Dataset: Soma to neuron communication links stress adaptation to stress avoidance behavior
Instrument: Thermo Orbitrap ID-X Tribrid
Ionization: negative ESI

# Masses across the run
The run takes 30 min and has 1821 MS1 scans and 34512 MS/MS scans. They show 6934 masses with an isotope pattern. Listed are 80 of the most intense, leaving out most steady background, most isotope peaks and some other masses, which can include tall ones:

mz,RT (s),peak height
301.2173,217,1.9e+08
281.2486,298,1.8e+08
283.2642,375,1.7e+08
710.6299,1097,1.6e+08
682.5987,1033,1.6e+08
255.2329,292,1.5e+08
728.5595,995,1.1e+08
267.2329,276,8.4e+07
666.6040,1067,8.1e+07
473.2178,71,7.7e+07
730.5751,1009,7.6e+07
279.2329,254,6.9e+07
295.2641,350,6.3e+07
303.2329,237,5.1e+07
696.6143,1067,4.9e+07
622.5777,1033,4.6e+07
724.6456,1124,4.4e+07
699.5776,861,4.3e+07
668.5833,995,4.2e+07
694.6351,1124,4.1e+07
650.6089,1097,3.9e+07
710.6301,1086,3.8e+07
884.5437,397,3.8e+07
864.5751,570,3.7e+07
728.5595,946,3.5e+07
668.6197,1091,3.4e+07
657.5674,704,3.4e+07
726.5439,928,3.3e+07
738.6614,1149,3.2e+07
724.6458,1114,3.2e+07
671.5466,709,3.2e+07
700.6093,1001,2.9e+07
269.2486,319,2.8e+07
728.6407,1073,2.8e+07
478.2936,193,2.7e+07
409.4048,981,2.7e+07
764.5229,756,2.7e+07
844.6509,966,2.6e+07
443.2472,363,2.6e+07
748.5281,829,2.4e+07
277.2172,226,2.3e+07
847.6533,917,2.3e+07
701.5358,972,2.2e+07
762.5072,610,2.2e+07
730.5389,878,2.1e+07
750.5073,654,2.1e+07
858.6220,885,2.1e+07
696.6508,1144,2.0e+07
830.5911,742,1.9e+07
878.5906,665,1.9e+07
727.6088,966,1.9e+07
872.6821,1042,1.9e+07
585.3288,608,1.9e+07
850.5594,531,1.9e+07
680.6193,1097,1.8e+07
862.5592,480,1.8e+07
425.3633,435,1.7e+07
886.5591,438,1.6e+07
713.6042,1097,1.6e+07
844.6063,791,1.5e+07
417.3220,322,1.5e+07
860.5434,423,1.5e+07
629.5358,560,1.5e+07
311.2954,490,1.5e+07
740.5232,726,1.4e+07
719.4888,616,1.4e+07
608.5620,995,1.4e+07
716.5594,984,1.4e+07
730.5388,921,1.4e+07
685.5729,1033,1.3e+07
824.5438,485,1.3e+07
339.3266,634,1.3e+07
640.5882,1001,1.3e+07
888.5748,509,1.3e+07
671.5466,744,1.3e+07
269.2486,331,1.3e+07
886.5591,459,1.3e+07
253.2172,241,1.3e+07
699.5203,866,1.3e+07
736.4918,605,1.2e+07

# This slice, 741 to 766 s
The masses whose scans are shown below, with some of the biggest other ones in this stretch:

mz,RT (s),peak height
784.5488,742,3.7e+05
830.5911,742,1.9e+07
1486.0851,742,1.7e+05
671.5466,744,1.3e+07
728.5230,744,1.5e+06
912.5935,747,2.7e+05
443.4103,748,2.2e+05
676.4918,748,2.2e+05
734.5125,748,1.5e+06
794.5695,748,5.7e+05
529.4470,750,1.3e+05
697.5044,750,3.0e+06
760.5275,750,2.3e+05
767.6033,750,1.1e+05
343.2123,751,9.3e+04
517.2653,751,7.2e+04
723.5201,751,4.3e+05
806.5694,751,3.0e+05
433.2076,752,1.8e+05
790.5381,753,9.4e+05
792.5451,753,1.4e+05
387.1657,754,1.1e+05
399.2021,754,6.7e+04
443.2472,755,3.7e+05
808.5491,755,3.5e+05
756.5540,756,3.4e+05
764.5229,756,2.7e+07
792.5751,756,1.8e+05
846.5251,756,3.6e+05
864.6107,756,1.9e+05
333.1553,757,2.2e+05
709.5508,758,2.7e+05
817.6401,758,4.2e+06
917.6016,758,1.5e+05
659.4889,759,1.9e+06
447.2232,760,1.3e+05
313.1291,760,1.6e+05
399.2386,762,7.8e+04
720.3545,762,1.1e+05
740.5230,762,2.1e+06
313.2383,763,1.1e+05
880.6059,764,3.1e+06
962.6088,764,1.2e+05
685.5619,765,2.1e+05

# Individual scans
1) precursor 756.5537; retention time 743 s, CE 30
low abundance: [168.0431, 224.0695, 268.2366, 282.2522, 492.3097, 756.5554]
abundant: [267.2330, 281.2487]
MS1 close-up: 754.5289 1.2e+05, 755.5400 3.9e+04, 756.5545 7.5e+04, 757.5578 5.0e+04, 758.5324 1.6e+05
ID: Ion C42H79NO8P-, likely [M-H]- of C42H80NO8P; structure open. Estimated probability 0.99. Class: Glycerophospholipids.
Peaks:
- 267.2330 C17H31O2-
- 281.2487 C18H33O2-
- 492.3097 C24H47NO7P-
- 756.5554 C42H79NO8P- precursor

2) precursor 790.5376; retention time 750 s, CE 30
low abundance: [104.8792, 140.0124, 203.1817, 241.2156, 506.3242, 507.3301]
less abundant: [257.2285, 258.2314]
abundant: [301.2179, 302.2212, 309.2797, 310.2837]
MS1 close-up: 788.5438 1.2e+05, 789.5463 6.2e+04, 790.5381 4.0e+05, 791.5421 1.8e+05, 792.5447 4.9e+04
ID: Lipid: PE 20:1_20:5 (C45H78NO8P, [M-H]-).
Peaks:
- 140.0124 C2H7NO4P-
- 301.2179 C20H29O2-
- 309.2797 C20H37O2-
- 506.3242 C25H49NO7P-

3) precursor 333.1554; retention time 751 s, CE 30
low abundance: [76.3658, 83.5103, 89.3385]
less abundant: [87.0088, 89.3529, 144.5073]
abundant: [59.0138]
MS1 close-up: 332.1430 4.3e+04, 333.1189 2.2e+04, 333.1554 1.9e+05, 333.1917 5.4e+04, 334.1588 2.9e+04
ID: Best ion formula, uncertain: C15H25O8-. Estimated probability 0.57.
Peaks:
- 59.0138 C2H3O2-
- 87.0088 C3H3O3-

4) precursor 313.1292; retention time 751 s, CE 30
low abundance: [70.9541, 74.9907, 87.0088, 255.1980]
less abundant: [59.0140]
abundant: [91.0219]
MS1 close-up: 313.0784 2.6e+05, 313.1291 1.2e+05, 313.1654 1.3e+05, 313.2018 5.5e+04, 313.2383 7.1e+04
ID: Best ion formula, uncertain: C15H21O7-. This ion alone may not settle the call. Much of the strong signal is not assigned to this ion. The spectrum may be mixed.

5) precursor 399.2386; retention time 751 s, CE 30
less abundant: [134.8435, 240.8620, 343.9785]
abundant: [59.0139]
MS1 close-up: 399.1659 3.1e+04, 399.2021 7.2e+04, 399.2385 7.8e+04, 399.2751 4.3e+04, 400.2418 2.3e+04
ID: Best ion formula, uncertain: C21H35O7-. Estimated probability 0.87. The spectrum may be mixed.
Peaks:
- 59.0139 C2H3O2-

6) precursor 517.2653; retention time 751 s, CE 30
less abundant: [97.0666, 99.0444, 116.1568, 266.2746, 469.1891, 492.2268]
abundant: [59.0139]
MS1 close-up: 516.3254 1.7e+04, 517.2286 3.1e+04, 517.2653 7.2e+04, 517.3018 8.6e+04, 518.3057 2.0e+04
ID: Best ion formula, uncertain: C25H41O11-. This scan alone may not settle the call. Estimated probability 0.79. The spectrum may be mixed.
Peaks:
- 59.0139 C2H3O2-
- 97.0666 C6H9O-
- 99.0444 C5H7O2-

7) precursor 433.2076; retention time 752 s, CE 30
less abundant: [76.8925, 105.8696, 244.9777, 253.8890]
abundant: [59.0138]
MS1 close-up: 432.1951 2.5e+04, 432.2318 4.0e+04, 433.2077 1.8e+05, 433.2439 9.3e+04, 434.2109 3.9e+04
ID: Best ion formula, uncertain: C20H33O10-. Estimated probability 0.88.
Peaks:
- 59.0138 C2H3O2-

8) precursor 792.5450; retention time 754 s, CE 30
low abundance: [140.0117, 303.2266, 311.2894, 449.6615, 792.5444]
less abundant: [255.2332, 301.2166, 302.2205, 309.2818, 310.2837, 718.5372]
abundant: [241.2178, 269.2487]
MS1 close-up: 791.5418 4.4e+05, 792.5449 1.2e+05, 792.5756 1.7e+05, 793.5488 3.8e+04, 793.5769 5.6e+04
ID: A weak lead: PE 40:6, C45H78NO8P, [M-H]-. What was isolated is the M+2 isotope of that ion. Estimated probability 0.62. The spectrum may be mixed.

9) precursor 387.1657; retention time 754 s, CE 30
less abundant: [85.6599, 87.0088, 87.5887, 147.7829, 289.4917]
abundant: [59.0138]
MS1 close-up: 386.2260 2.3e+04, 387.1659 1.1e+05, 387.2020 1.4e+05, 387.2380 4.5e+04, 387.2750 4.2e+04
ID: The ion is C18H27O9-. Estimated probability 0.95. The spectrum may be mixed.
Peaks:
- 59.0138 C2H3O2-
- 87.0088 C3H3O3-

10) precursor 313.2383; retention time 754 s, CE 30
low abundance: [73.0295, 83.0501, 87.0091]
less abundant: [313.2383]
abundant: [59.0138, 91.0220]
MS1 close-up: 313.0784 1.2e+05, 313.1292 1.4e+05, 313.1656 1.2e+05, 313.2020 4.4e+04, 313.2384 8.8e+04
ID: Best ion formula, uncertain: C18H33O4-. The spectrum may be mixed.

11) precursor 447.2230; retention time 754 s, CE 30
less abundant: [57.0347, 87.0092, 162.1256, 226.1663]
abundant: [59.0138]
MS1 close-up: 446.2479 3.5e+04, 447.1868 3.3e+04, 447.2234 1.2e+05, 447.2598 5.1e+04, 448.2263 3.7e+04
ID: The ion is C21H35O10-. Estimated probability 0.95.
Peaks:
- 57.0347 C3H5O-
- 59.0138 C2H3O2-
- 87.0092 C3H3O3-

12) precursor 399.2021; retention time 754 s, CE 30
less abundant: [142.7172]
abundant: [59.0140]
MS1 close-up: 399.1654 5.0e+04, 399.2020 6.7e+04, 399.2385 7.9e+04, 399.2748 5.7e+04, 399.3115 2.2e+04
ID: The ion is C20H31O8-. This scan alone may not settle the call. Estimated probability 0.94. The spectrum may be mixed.
Peaks:
- 59.0140 C2H3O2-

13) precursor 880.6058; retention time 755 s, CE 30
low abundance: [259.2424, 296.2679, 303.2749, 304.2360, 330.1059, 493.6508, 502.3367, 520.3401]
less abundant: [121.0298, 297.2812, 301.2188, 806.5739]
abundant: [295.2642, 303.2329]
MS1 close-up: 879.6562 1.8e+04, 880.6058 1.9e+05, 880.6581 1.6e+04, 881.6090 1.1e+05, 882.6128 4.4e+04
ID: PC 19:1_20:4, C47H84NO8P, [M+CH3COO]-; phosphatidylcholine by its class-specific fragments. Chain lengths come from the fragments; sn-positions and double-bond positions are open.
Peaks:
- 121.0298 C7H5O2-
- 259.2424 C19H31-
- 295.2642 C19H35O2-
- 303.2329 C20H31O2-
- 520.3401 C26H51NO7P-

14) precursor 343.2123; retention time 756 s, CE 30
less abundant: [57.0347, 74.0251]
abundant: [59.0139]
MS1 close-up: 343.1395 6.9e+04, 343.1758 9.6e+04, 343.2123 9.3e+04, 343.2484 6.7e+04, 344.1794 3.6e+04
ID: The ion is C18H31O6-. Estimated probability 0.92.
Peaks:
- 57.0347 C3H5O-
- 59.0139 C2H3O2-

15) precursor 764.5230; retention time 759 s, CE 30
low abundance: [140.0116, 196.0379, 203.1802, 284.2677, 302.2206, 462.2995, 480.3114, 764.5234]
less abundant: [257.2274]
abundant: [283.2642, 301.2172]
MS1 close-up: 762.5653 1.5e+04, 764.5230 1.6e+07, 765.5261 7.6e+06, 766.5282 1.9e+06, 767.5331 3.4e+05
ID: Fragments are those of a phosphatidylethanolamine. Mass fits PE 18:0_20:5, C43H76NO8P, as [M-H]-.
Peaks:
- 140.0116 C2H7NO4P-
- 196.0379 C5H11NO5P-
- 257.2274 C19H29-
- 283.2642 C18H35O2-
- 301.2172 C20H29O2-
- 764.5234 C43H75NO8P- precursor

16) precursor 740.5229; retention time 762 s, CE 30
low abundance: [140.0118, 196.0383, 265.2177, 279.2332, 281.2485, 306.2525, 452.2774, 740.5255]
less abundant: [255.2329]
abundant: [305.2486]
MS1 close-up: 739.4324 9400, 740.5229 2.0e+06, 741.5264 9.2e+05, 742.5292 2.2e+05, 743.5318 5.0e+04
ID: The fragments point to phosphatidylethanolamine: PE 16:0_20:3, C41H76NO8P, [M-H]-.
Peaks:
- 255.2329 C16H31O2-
- 279.2332 C18H31O2-
- 305.2486 C20H33O2-
- 452.2774 C21H43NO7P-
- 740.5255 C41H75NO8P- precursor

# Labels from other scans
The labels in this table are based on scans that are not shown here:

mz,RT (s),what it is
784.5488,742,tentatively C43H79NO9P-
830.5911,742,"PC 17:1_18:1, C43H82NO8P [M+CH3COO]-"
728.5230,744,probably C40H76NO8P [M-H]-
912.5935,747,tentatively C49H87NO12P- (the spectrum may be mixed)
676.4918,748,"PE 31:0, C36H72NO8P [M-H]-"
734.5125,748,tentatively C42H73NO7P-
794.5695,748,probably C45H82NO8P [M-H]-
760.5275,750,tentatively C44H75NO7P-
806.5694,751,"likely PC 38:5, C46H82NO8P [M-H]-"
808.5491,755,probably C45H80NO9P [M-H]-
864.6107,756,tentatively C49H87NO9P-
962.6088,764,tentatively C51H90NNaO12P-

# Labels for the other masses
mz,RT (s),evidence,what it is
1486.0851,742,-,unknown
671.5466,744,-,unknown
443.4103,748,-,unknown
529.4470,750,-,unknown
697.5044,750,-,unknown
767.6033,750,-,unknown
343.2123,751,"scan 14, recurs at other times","C18H31O6- (perhaps background, or a peak's tail)"
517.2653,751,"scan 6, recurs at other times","tentatively C25H41O11- (the spectrum may be mixed) (perhaps background, or a peak's tail)"
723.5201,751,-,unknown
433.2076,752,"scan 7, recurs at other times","tentatively C20H33O10- (perhaps background, or a peak's tail)"
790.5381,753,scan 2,"PE 20:1_20:5, C45H78NO8P [M-H]-"
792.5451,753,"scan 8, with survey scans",probably an isotope peak of 790.5381
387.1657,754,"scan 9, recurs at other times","C18H27O9- (the spectrum may be mixed) (perhaps background, or a peak's tail)"
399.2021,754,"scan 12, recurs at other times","probably C20H31O8- (the spectrum may be mixed) (perhaps background, or a peak's tail)"
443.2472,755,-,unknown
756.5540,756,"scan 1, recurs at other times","probably C42H80NO8P [M-H]- (perhaps background, or a peak's tail)"
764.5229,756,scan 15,"PE 18:0_20:5, C43H76NO8P [M-H]-"
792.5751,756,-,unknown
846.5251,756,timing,probably [M-H+CH3COONa]- of the molecule that gives 764.5229 (PE 18:0_20:5)
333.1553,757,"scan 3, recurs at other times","tentatively C15H25O8- (perhaps background, or a peak's tail)"
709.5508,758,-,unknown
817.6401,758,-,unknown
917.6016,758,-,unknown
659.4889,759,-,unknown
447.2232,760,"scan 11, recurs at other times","C21H35O10- (perhaps background, or a peak's tail)"
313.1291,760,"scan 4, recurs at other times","tentatively C15H21O7- (the spectrum may be mixed) (perhaps background, or a peak's tail)"
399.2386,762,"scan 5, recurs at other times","tentatively C21H35O7- (the spectrum may be mixed) (perhaps background, or a peak's tail)"
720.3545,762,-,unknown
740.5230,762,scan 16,"PE 16:0_20:3, C41H76NO8P [M-H]-"
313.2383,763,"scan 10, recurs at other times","tentatively C18H33O4- (the spectrum may be mixed) (perhaps background, or a peak's tail)"
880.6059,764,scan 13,"PC 19:1_20:4, C47H84NO8P [M+CH3COO]-"
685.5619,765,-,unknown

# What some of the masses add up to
- At 756 s, 2 masses probably come from one molecule, PE 18:0_20:5 (C43H76NO8P): 764.5229 [M-H]- and 846.5251 [M-H+CH3COONa]-.